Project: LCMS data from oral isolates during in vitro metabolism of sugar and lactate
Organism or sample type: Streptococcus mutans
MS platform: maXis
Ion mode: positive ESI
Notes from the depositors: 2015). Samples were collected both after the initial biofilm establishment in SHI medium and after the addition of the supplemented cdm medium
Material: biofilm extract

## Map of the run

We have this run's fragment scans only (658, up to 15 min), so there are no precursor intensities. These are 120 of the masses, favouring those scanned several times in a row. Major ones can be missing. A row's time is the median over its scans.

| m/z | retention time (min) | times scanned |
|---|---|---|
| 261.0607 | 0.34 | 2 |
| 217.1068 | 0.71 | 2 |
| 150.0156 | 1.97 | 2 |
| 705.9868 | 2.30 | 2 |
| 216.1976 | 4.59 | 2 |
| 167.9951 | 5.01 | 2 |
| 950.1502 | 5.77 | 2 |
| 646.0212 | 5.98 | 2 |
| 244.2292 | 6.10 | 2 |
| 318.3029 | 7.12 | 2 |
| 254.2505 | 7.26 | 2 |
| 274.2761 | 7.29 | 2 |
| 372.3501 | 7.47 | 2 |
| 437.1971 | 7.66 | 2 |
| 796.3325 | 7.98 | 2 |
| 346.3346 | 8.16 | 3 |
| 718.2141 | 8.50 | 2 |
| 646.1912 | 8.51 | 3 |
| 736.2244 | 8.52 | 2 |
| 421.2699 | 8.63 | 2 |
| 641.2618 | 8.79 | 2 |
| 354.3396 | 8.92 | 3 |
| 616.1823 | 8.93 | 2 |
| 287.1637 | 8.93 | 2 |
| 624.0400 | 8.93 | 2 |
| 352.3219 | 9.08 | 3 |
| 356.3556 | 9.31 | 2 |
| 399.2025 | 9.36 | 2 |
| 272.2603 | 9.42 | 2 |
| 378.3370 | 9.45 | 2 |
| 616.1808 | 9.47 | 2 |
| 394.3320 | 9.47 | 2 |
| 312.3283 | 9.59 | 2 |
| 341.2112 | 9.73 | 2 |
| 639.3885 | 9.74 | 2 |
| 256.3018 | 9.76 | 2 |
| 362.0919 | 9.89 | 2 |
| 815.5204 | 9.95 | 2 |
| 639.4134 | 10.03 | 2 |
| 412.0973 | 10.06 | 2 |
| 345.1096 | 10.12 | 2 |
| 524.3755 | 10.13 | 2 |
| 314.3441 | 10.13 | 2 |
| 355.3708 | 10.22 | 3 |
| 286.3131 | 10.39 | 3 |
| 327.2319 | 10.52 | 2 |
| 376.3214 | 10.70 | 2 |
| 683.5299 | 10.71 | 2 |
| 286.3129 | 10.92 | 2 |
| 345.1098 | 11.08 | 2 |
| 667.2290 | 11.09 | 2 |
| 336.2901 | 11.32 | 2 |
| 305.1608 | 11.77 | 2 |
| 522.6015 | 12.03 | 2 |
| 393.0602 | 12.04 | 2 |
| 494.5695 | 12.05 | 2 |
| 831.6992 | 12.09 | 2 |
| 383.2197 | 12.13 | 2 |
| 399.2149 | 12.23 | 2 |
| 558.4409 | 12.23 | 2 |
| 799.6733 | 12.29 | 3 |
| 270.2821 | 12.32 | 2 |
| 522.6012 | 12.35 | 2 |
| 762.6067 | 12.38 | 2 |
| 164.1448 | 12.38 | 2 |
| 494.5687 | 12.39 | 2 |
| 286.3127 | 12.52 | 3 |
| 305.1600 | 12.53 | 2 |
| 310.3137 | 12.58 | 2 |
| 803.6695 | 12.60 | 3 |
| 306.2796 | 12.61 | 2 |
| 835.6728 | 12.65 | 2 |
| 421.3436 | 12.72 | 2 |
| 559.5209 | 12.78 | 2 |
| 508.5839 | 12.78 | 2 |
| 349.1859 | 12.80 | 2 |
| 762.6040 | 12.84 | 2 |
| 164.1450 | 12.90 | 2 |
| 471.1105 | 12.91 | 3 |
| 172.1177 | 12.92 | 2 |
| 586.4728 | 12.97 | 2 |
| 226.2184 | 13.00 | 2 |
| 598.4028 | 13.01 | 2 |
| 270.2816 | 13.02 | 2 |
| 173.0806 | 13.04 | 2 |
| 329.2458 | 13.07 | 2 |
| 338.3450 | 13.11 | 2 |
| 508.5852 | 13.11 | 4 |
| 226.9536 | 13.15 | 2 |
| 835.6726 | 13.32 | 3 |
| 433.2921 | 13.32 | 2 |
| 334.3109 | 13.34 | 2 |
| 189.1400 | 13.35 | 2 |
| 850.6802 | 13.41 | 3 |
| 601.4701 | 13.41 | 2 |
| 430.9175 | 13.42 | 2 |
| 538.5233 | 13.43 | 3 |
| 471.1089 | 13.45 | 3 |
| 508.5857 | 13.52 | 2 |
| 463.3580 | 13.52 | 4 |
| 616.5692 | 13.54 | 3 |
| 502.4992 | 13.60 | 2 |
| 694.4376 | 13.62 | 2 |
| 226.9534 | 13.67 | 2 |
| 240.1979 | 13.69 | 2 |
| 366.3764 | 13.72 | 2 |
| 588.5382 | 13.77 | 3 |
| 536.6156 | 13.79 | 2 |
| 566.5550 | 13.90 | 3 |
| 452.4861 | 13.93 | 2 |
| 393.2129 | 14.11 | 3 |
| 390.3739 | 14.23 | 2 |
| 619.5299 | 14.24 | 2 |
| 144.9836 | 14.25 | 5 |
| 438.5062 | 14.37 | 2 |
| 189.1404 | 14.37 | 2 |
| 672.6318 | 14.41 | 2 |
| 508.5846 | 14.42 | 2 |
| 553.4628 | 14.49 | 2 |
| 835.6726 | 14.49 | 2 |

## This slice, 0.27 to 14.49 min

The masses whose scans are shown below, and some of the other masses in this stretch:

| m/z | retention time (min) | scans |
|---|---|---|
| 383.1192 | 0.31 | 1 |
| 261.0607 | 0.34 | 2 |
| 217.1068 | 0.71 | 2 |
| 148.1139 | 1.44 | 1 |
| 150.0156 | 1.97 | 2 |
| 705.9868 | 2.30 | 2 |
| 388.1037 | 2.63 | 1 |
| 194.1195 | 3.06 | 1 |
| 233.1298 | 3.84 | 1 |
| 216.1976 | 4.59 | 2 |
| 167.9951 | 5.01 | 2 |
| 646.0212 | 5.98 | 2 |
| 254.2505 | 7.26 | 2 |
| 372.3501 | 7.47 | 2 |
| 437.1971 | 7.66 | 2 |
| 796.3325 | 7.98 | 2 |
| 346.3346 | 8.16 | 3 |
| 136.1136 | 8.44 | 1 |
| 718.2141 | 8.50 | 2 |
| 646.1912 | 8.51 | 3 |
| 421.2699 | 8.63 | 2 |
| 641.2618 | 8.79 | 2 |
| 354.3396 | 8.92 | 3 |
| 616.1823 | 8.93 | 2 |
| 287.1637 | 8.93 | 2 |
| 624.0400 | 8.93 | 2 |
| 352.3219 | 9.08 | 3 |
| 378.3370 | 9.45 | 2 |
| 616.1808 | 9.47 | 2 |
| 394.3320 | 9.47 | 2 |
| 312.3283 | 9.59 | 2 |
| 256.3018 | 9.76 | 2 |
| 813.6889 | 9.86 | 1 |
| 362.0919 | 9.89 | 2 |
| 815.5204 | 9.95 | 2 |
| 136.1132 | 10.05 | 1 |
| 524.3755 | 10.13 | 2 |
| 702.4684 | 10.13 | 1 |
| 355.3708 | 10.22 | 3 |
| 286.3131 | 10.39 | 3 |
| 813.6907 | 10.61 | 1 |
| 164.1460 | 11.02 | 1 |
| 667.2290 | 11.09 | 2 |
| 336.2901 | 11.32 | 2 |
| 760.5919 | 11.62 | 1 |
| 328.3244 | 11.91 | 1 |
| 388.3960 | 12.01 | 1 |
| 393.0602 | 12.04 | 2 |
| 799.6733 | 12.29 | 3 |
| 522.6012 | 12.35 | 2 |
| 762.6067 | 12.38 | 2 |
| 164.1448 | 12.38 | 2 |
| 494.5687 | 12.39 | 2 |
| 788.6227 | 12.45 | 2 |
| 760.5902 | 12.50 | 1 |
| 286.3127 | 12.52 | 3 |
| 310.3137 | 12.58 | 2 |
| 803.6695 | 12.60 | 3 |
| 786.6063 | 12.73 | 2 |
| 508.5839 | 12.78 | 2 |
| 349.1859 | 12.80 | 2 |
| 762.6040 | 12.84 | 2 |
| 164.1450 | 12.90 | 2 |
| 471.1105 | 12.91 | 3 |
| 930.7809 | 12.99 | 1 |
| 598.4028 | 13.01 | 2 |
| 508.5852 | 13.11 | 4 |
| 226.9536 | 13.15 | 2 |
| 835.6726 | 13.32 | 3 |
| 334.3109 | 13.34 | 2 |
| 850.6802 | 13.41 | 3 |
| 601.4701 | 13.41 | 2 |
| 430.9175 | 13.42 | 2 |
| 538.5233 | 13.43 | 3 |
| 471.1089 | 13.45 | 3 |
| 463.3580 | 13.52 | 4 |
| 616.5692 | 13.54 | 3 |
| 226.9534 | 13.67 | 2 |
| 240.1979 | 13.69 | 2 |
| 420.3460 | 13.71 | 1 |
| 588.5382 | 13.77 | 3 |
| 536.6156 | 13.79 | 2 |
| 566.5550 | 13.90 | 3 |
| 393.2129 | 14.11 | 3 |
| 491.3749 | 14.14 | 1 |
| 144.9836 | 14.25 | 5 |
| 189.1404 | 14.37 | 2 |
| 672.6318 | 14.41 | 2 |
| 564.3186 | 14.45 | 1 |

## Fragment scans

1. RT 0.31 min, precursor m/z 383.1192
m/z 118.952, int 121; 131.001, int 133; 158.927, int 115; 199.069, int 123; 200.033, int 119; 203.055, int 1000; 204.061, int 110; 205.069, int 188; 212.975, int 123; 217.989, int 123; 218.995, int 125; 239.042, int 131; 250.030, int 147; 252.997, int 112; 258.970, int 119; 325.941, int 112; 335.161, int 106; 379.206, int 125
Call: Ion formula probably C12H24NaO12+. A better scan would help confirm this. Confidence 0.78.
Fragment ions:
  203.055: C8H11O6+

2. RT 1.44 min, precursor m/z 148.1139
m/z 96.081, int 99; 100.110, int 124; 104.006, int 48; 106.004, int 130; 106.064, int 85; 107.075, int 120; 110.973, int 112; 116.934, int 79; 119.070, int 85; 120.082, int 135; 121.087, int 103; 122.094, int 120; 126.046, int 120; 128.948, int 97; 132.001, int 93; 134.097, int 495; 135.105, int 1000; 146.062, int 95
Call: Neutral losses: C2H4 to 120.082. Candidate ion formulas, none certain: C10H14N+, score 0.54. The first would be C10H13N as [M+H]+. Under C10H14N+: peaks explained: 134.097 C9H12N+, 120.082 C8H10N+, 106.064 C7H8N+, 96.081 C6H10N+. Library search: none.

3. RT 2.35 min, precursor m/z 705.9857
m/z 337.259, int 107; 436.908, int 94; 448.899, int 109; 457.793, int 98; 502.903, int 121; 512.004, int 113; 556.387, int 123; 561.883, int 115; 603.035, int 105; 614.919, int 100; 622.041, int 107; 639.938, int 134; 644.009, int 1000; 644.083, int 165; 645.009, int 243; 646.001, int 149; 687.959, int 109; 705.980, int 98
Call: Neutral losses: C3H9NO2 to 614.919, C8H13NO5 to 502.903. No formula scored well. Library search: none.

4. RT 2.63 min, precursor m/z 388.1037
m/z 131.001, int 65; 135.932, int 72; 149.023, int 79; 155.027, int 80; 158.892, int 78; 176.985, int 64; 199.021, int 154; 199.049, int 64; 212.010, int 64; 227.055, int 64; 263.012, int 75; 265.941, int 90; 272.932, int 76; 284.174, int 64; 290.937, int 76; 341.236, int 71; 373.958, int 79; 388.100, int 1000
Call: Ion formula probably C17H19NNaO8+. Another ion of the same compound would help confirm this.

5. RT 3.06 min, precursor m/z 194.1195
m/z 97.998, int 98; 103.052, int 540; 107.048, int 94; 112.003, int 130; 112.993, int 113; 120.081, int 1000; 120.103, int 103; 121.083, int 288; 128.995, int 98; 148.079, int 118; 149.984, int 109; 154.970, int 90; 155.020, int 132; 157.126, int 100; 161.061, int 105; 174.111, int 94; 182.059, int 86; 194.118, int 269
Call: Ion C11H16NO2+, likely [M+H]+ of C11H15NO2; structure open. A better scan would help confirm this. Confidence 0.73.
Ranked candidates for C11H15NO2 [M+H]+:
  Ethyl L-phenylalanate, CCOC(=O)C(N)Cc1ccccc1, p=0.12
  other, p=0.88
Fragment ions:
  103.052: C8H7+ (loss of C3H9NO2)
  107.048: C7H7O+ (loss of C4H9NO)
  120.081: C8H10N+ (loss of C3H6O2)
  194.118: C11H16NO2+ precursor

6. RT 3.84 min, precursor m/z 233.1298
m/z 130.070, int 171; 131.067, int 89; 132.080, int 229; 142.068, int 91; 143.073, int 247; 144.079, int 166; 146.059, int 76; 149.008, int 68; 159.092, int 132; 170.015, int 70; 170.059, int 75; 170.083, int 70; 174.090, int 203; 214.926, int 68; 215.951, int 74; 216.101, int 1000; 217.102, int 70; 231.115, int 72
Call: Formula C13H16N2O2, ion [M+H]+. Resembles Tryptophan ethyl ester (CCOC(=O)C(N)Cc1c[nH]c2ccccc12) but not peak for peak; possibly an isomer. Class: Organic acids and derivatives > Carboxylic acids and derivatives.
Fragment ions:
  132.080: C9H10N+ (loss of C4H7NO2)
  144.079: C10H10N+ (loss of C3H7NO2)
  146.059: C9H8NO+ (loss of C4H9NO)
  159.092: C10H11N2+ (loss of C3H6O2)
  170.059: C11H8NO+
  174.090: C11H12NO+ (loss of C2H5NO)
  216.101: C13H14NO2+ (loss of NH3)

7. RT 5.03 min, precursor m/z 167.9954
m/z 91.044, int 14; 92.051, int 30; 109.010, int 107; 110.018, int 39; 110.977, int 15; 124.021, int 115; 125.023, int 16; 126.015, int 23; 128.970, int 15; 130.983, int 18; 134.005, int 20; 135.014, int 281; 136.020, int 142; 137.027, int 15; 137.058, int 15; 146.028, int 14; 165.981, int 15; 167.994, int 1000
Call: Tentative: 2-Mercaptobenzothiazole (C7H5NS2, [M+H]+), S=c1[nH]c2ccccc2s1, or a close isomer. Class: Organoheterocyclic compounds > Benzothiazoles.
Fragment ions:
  92.051: C6H6N+ (loss of CS2)
  109.010: C6H5S+ (loss of CHNS)
  124.021: C6H6NS+ (loss of CS)
  136.020: C7H6NS+ (loss of S)
  167.994: C7H6NS2+ precursor

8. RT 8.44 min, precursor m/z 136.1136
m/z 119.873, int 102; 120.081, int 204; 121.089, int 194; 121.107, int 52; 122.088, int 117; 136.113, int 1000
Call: Ion formula C9H14N+; adduct and structure open. Confidence 1.00.
Fragment ions:
  120.081: C8H10N+ (loss of CH4)
  136.113: C9H14N+ precursor

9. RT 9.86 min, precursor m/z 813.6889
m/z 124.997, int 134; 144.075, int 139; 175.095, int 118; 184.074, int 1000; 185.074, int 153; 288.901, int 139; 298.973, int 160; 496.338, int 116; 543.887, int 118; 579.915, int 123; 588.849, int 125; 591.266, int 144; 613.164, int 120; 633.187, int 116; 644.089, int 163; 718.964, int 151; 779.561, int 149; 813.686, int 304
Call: Level 3: SM 42:2;O2 | C47H93N2O6P | [M+H]+.
Fragment ions:
  124.997: C4HN2O3+
  813.686: C47H94N2O6P+ precursor

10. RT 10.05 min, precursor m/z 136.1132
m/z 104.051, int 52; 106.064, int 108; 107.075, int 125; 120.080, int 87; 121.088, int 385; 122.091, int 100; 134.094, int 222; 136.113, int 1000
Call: Ion formula C9H14N+; adduct and structure open. Confidence 1.00. Likely class: Pyridines and derivatives.
Fragment ions:
  106.064: C7H8N+ (loss of C2H6)
  120.080: C8H10N+ (loss of CH4)
  136.113: C9H14N+ precursor

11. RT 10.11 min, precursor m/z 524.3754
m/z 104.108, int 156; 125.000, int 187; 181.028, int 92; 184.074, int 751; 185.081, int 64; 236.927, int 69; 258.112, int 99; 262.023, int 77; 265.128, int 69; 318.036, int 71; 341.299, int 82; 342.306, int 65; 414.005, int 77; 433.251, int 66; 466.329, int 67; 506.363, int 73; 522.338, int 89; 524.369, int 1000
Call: LPC 18:0, C26H54NO7P, [M+H]+; lysophosphatidylcholine by its class-specific fragments.
Fragment ions:
  104.108: C5H14NO+
  125.000: C2H6O4P+
  185.081: C9H13O4+
  466.329: C23H49NO6P+ (loss of C3H6O)
  506.363: C26H53NO6P+ (loss of H2O)
  524.369: C26H55NO7P+ precursor

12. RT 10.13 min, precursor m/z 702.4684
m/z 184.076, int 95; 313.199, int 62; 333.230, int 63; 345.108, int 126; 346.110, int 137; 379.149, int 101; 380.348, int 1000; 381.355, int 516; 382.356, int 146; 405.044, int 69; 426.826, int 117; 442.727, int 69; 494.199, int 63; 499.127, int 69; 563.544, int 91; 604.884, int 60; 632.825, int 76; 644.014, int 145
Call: Candidate ion formulas, none certain: C33H68NO14+, score 0.08. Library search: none.

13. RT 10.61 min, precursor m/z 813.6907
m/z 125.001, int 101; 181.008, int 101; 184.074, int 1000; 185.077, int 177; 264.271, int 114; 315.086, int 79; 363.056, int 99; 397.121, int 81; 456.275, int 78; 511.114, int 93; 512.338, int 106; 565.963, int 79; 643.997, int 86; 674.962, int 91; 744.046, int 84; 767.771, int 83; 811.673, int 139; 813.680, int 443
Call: SM 42:2;O2, C47H93N2O6P, [M+H]+; sphingomyelin by its class-specific fragments.
Fragment ions:
  125.001: C2H6O4P+
  264.271: C18H34N+
  813.680: C47H94N2O6P+ precursor

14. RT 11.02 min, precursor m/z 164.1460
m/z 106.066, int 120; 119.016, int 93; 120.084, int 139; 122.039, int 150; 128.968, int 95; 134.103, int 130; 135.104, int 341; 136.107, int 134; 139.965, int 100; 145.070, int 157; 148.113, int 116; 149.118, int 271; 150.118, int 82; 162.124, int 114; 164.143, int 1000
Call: Ion formula C11H18N+; adduct and structure open. A better scan would help confirm this.

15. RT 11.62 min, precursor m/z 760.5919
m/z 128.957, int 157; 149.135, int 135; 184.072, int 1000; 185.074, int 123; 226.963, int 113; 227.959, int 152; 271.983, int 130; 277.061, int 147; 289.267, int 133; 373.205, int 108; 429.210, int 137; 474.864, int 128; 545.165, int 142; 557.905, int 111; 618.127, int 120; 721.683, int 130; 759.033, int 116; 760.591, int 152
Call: Lipid: PC 34:1 (C42H82NO8P, [M+H]+).
Fragment ions:
  184.072: C5H15NO4P+
  760.591: C42H83NO8P+ precursor

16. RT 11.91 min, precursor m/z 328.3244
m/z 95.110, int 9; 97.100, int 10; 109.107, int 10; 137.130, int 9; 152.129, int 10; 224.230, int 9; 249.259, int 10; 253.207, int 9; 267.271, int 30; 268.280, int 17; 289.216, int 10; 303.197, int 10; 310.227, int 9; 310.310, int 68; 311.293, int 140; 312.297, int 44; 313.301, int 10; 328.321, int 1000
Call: Ion formula C20H42NO2+; adduct and structure open. Confidence 0.98.
Fragment ions:
  97.100: C7H13+
  137.130: C10H17+
  249.259: C18H33+
  267.271: C18H35O+ (loss of C2H7NO)
  310.310: C20H40NO+ (loss of H2O)
  311.293: C20H39O2+ (loss of NH3)
  328.321: C20H42NO2+ precursor

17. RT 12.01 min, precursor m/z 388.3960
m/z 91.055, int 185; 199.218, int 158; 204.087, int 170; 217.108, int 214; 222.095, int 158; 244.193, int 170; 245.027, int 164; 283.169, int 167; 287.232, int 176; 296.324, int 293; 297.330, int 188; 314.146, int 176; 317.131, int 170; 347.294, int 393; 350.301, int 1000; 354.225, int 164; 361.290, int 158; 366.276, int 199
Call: Ion formula probably C27H50N+. Much of the strong signal is not assigned to this ion.

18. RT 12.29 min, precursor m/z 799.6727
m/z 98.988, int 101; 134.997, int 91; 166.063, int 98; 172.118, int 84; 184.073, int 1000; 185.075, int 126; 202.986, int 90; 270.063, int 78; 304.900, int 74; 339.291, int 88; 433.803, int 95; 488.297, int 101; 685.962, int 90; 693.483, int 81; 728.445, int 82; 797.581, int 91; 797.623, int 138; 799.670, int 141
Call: Level 3: SM 41:2;O2 | C46H91N2O6P | [M+H]+.
Fragment ions:
  134.997: C2H4N2O3P+
  184.073: C5H15NO4P+
  799.670: C46H92N2O6P+ precursor

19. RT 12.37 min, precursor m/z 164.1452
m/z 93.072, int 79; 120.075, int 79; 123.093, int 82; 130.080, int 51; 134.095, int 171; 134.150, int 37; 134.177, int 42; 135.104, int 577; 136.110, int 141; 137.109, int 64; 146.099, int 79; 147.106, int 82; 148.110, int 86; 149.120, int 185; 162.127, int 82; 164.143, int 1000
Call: Ion C11H18N+, likely [M+H]+ of C11H17N; structure open. Confidence 0.93.
Fragment ions:
  134.095: C9H12N+ (loss of C2H6)
  164.143: C11H18N+ precursor

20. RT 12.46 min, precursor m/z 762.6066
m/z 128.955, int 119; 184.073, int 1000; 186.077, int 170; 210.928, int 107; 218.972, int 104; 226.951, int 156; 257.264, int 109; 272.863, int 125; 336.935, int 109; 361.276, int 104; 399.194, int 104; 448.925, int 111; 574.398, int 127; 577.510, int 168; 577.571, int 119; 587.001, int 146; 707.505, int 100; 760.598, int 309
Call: PC 34:0, C42H84NO8P, [M+H]+; phosphatidylcholine by its class-specific fragments.

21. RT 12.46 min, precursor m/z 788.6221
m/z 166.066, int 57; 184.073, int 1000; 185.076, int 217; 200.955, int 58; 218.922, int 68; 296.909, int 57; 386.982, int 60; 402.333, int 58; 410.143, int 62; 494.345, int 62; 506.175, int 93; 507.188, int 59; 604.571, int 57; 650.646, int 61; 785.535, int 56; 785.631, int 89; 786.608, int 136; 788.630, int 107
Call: PC 36:1, C44H86NO8P, [M+H]+; phosphatidylcholine by its class-specific fragments.
Fragment ions:
  166.066: C12H8N+
  402.333: C26H44NO2+
  650.646: C42H84NO3+ (loss of C2H3O5P)

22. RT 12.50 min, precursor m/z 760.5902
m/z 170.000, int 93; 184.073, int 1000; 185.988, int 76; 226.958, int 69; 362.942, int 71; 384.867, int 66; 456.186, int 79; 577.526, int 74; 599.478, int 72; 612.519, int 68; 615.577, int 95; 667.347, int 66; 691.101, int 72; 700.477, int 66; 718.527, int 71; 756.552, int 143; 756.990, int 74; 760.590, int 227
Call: Fragments are those of a phosphatidylcholine. Mass fits PC 34:1, C42H82NO8P, as [M+H]+.
Fragment ions:
  170.000: C6H5NO3P+
  599.478: C35H68O5P+ (loss of C7H15NO3)
  760.590: C42H83NO8P+ precursor

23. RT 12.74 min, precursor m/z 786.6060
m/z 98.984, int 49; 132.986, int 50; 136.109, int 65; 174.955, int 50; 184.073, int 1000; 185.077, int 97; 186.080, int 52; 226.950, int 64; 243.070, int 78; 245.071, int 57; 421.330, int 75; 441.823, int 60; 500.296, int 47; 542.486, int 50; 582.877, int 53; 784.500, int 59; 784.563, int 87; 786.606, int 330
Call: Ion formula C44H85NO8P+; adduct and structure open. Confidence 0.92. Likely class: Glycerophospholipids.
Fragment ions:
  98.984: H4O4P+
  421.330: C26H45O4+
  542.486: C36H64NO2+
  786.606: C44H85NO8P+ precursor

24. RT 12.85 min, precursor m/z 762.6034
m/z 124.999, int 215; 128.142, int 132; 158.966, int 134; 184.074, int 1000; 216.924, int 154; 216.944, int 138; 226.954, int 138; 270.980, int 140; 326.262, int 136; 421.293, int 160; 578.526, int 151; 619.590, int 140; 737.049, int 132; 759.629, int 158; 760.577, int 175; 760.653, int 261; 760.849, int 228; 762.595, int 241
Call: Lipid: PC 34:0 (C42H84NO8P, [M+H]+).
Fragment ions:
  124.999: C2H6O4P+
  128.142: C8H18N+
  762.595: C42H85NO8P+ precursor

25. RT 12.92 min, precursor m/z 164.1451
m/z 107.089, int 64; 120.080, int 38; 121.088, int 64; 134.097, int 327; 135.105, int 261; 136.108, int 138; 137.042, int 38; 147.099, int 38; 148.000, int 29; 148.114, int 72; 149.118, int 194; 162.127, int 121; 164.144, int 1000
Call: Ion C11H18N+, likely [M+H]+ of C11H17N; structure open. Confidence 0.97. Likely class: Pyridines and derivatives.
Fragment ions:
  120.080: C8H10N+ (loss of C3H8)
  134.097: C9H12N+ (loss of C2H6)
  164.144: C11H18N+ precursor

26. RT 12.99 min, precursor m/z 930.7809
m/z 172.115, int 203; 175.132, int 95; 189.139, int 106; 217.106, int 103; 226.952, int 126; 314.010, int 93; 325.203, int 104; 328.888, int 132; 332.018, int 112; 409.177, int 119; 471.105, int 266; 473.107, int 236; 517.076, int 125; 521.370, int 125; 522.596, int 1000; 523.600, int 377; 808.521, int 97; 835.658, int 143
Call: No formula scored well. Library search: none.

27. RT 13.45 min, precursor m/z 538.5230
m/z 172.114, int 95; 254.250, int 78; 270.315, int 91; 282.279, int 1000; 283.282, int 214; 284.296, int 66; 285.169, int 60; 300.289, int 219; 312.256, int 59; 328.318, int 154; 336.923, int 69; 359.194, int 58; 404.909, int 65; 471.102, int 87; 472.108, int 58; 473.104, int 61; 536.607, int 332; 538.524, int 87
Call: Ion formula C34H68NO3+; adduct and structure open. Confidence 0.98.
Fragment ions:
  254.250: C16H32NO+
  270.315: C18H40N+
  282.279: C18H36NO+
  284.296: C18H38NO+
  300.289: C18H38NO2+
  312.256: C18H34NO3+
  328.318: C20H42NO2+
  538.524: C34H68NO3+ precursor

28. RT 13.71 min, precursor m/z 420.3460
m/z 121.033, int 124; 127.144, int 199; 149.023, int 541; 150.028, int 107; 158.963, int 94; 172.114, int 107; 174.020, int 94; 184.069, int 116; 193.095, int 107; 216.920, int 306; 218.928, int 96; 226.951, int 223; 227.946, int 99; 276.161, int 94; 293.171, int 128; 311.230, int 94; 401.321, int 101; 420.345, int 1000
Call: Ion formula probably C26H46NO3+.

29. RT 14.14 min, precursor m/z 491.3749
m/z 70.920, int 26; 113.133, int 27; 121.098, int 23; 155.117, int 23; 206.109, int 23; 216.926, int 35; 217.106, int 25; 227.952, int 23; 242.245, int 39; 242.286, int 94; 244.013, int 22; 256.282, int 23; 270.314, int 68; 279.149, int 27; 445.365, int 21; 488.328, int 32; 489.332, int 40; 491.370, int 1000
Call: Neutral losses: CH2O2 to 445.365. By mass alone: 113.133 C8H17+. No formula scored well. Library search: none.

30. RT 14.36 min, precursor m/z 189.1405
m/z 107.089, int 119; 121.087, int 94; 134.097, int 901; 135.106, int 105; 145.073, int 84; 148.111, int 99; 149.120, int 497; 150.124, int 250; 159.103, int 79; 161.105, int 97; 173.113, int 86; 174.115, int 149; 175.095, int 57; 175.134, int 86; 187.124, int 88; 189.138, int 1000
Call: Ion formula C12H17N2+; adduct and structure open. Confidence 0.99.
Fragment ions:
  134.097: C9H12N+ (loss of C3H5N)
  148.111: C10H14N+ (loss of C2H3N)
  189.138: C12H17N2+ precursor

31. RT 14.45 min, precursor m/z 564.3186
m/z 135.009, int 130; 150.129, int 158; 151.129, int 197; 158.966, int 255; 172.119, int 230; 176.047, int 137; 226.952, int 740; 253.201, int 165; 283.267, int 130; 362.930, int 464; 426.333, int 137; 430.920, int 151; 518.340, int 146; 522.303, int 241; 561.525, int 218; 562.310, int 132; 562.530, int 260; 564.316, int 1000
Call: Neutral losses: C2H2O to 522.303. By mass alone: 150.129 C10H16N+. No formula scored well. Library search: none.

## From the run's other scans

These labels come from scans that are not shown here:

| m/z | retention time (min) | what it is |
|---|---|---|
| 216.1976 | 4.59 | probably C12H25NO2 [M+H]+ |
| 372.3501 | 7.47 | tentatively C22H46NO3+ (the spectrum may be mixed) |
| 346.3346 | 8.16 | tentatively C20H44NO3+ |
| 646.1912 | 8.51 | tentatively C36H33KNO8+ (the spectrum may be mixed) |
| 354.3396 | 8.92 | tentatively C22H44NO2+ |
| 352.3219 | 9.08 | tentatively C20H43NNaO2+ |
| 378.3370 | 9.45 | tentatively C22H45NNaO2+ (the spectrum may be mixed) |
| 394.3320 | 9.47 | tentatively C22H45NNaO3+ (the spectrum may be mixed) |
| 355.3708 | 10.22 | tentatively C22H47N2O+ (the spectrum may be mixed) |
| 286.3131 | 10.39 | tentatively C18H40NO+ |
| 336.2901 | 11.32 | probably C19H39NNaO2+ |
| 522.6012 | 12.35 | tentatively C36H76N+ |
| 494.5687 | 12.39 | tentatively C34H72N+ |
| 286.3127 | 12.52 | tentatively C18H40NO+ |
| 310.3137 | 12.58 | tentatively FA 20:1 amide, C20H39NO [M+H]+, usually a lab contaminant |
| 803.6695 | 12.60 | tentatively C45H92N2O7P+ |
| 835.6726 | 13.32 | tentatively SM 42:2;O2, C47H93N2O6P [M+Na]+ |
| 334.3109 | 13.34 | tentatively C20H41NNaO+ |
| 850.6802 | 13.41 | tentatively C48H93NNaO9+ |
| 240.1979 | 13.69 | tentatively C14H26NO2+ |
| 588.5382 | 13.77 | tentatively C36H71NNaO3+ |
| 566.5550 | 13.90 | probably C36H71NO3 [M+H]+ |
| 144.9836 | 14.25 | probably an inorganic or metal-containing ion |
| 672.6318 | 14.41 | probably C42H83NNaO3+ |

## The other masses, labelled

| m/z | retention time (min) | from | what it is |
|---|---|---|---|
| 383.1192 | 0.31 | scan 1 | tentatively C12H24NaO12+ |
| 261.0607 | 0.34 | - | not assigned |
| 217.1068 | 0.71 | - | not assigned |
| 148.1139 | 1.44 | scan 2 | not assigned |
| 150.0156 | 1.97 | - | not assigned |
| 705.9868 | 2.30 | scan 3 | not assigned |
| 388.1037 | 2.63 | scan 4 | tentatively C17H19NNaO8+ |
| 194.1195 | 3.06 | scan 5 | probably C11H15NO2 [M+H]+ |
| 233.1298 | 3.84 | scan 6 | tentatively Tryptophan ethyl ester or an isomer, C13H16N2O2 [M+H]+ |
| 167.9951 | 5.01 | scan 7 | tentatively 2-Mercaptobenzothiazole or an isomer, C7H5NS2 [M+H]+, usually a lab contaminant |
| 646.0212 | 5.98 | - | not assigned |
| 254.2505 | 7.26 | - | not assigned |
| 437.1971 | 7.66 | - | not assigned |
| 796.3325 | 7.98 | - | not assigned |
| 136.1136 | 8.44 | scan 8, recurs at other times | C9H14N+ (perhaps background, or a peak's tail) |
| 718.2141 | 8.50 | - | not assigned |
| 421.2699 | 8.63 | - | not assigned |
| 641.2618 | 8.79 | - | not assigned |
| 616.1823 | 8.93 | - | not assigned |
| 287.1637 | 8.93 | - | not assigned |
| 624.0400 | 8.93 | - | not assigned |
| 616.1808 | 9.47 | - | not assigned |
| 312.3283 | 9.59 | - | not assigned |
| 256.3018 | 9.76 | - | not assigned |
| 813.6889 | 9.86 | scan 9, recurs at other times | SM 42:2;O2, C47H93N2O6P [M+H]+ (perhaps background, or a peak's tail) |
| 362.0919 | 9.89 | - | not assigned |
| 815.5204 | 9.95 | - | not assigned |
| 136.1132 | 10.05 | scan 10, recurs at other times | C9H14N+ (perhaps background, or a peak's tail) |
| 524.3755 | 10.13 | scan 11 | LPC 18:0, C26H54NO7P [M+H]+ |
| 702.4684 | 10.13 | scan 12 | not assigned |
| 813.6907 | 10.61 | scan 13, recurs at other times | SM 42:2;O2, C47H93N2O6P [M+H]+ (perhaps background, or a peak's tail) |
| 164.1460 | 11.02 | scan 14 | probably C11H18N+ |
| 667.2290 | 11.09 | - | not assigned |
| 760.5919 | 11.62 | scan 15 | PC 34:1, C42H82NO8P [M+H]+ |
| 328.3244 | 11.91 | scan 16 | C20H42NO2+ |
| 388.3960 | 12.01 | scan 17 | tentatively C27H50N+ (the spectrum may be mixed) |
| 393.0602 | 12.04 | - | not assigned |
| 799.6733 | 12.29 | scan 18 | SM 41:2;O2, C46H91N2O6P [M+H]+ |
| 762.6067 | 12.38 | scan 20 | PC 34:0, C42H84NO8P [M+H]+ |
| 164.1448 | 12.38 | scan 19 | probably C11H17N [M+H]+ |
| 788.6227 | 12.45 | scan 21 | PC 36:1, C44H86NO8P [M+H]+ |
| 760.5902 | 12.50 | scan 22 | PC 34:1, C42H82NO8P [M+H]+ |
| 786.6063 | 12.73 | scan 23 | C44H85NO8P+ |
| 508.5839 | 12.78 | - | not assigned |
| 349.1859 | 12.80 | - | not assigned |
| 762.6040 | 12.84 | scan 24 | PC 34:0, C42H84NO8P [M+H]+ |
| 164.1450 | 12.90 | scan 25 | probably C11H17N [M+H]+ |
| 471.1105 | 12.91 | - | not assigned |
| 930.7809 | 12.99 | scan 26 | not assigned |
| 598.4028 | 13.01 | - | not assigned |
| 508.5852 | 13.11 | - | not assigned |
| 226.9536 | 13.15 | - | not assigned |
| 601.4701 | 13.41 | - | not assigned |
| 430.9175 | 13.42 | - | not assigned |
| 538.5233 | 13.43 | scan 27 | C34H68NO3+ |
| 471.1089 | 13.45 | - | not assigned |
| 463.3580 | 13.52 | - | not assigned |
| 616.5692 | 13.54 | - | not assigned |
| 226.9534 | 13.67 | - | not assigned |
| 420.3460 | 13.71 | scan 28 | tentatively C26H46NO3+ |
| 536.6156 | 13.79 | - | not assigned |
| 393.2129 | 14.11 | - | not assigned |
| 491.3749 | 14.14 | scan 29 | not assigned |
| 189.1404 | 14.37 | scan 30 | C12H17N2+ |
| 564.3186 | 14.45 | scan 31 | not assigned |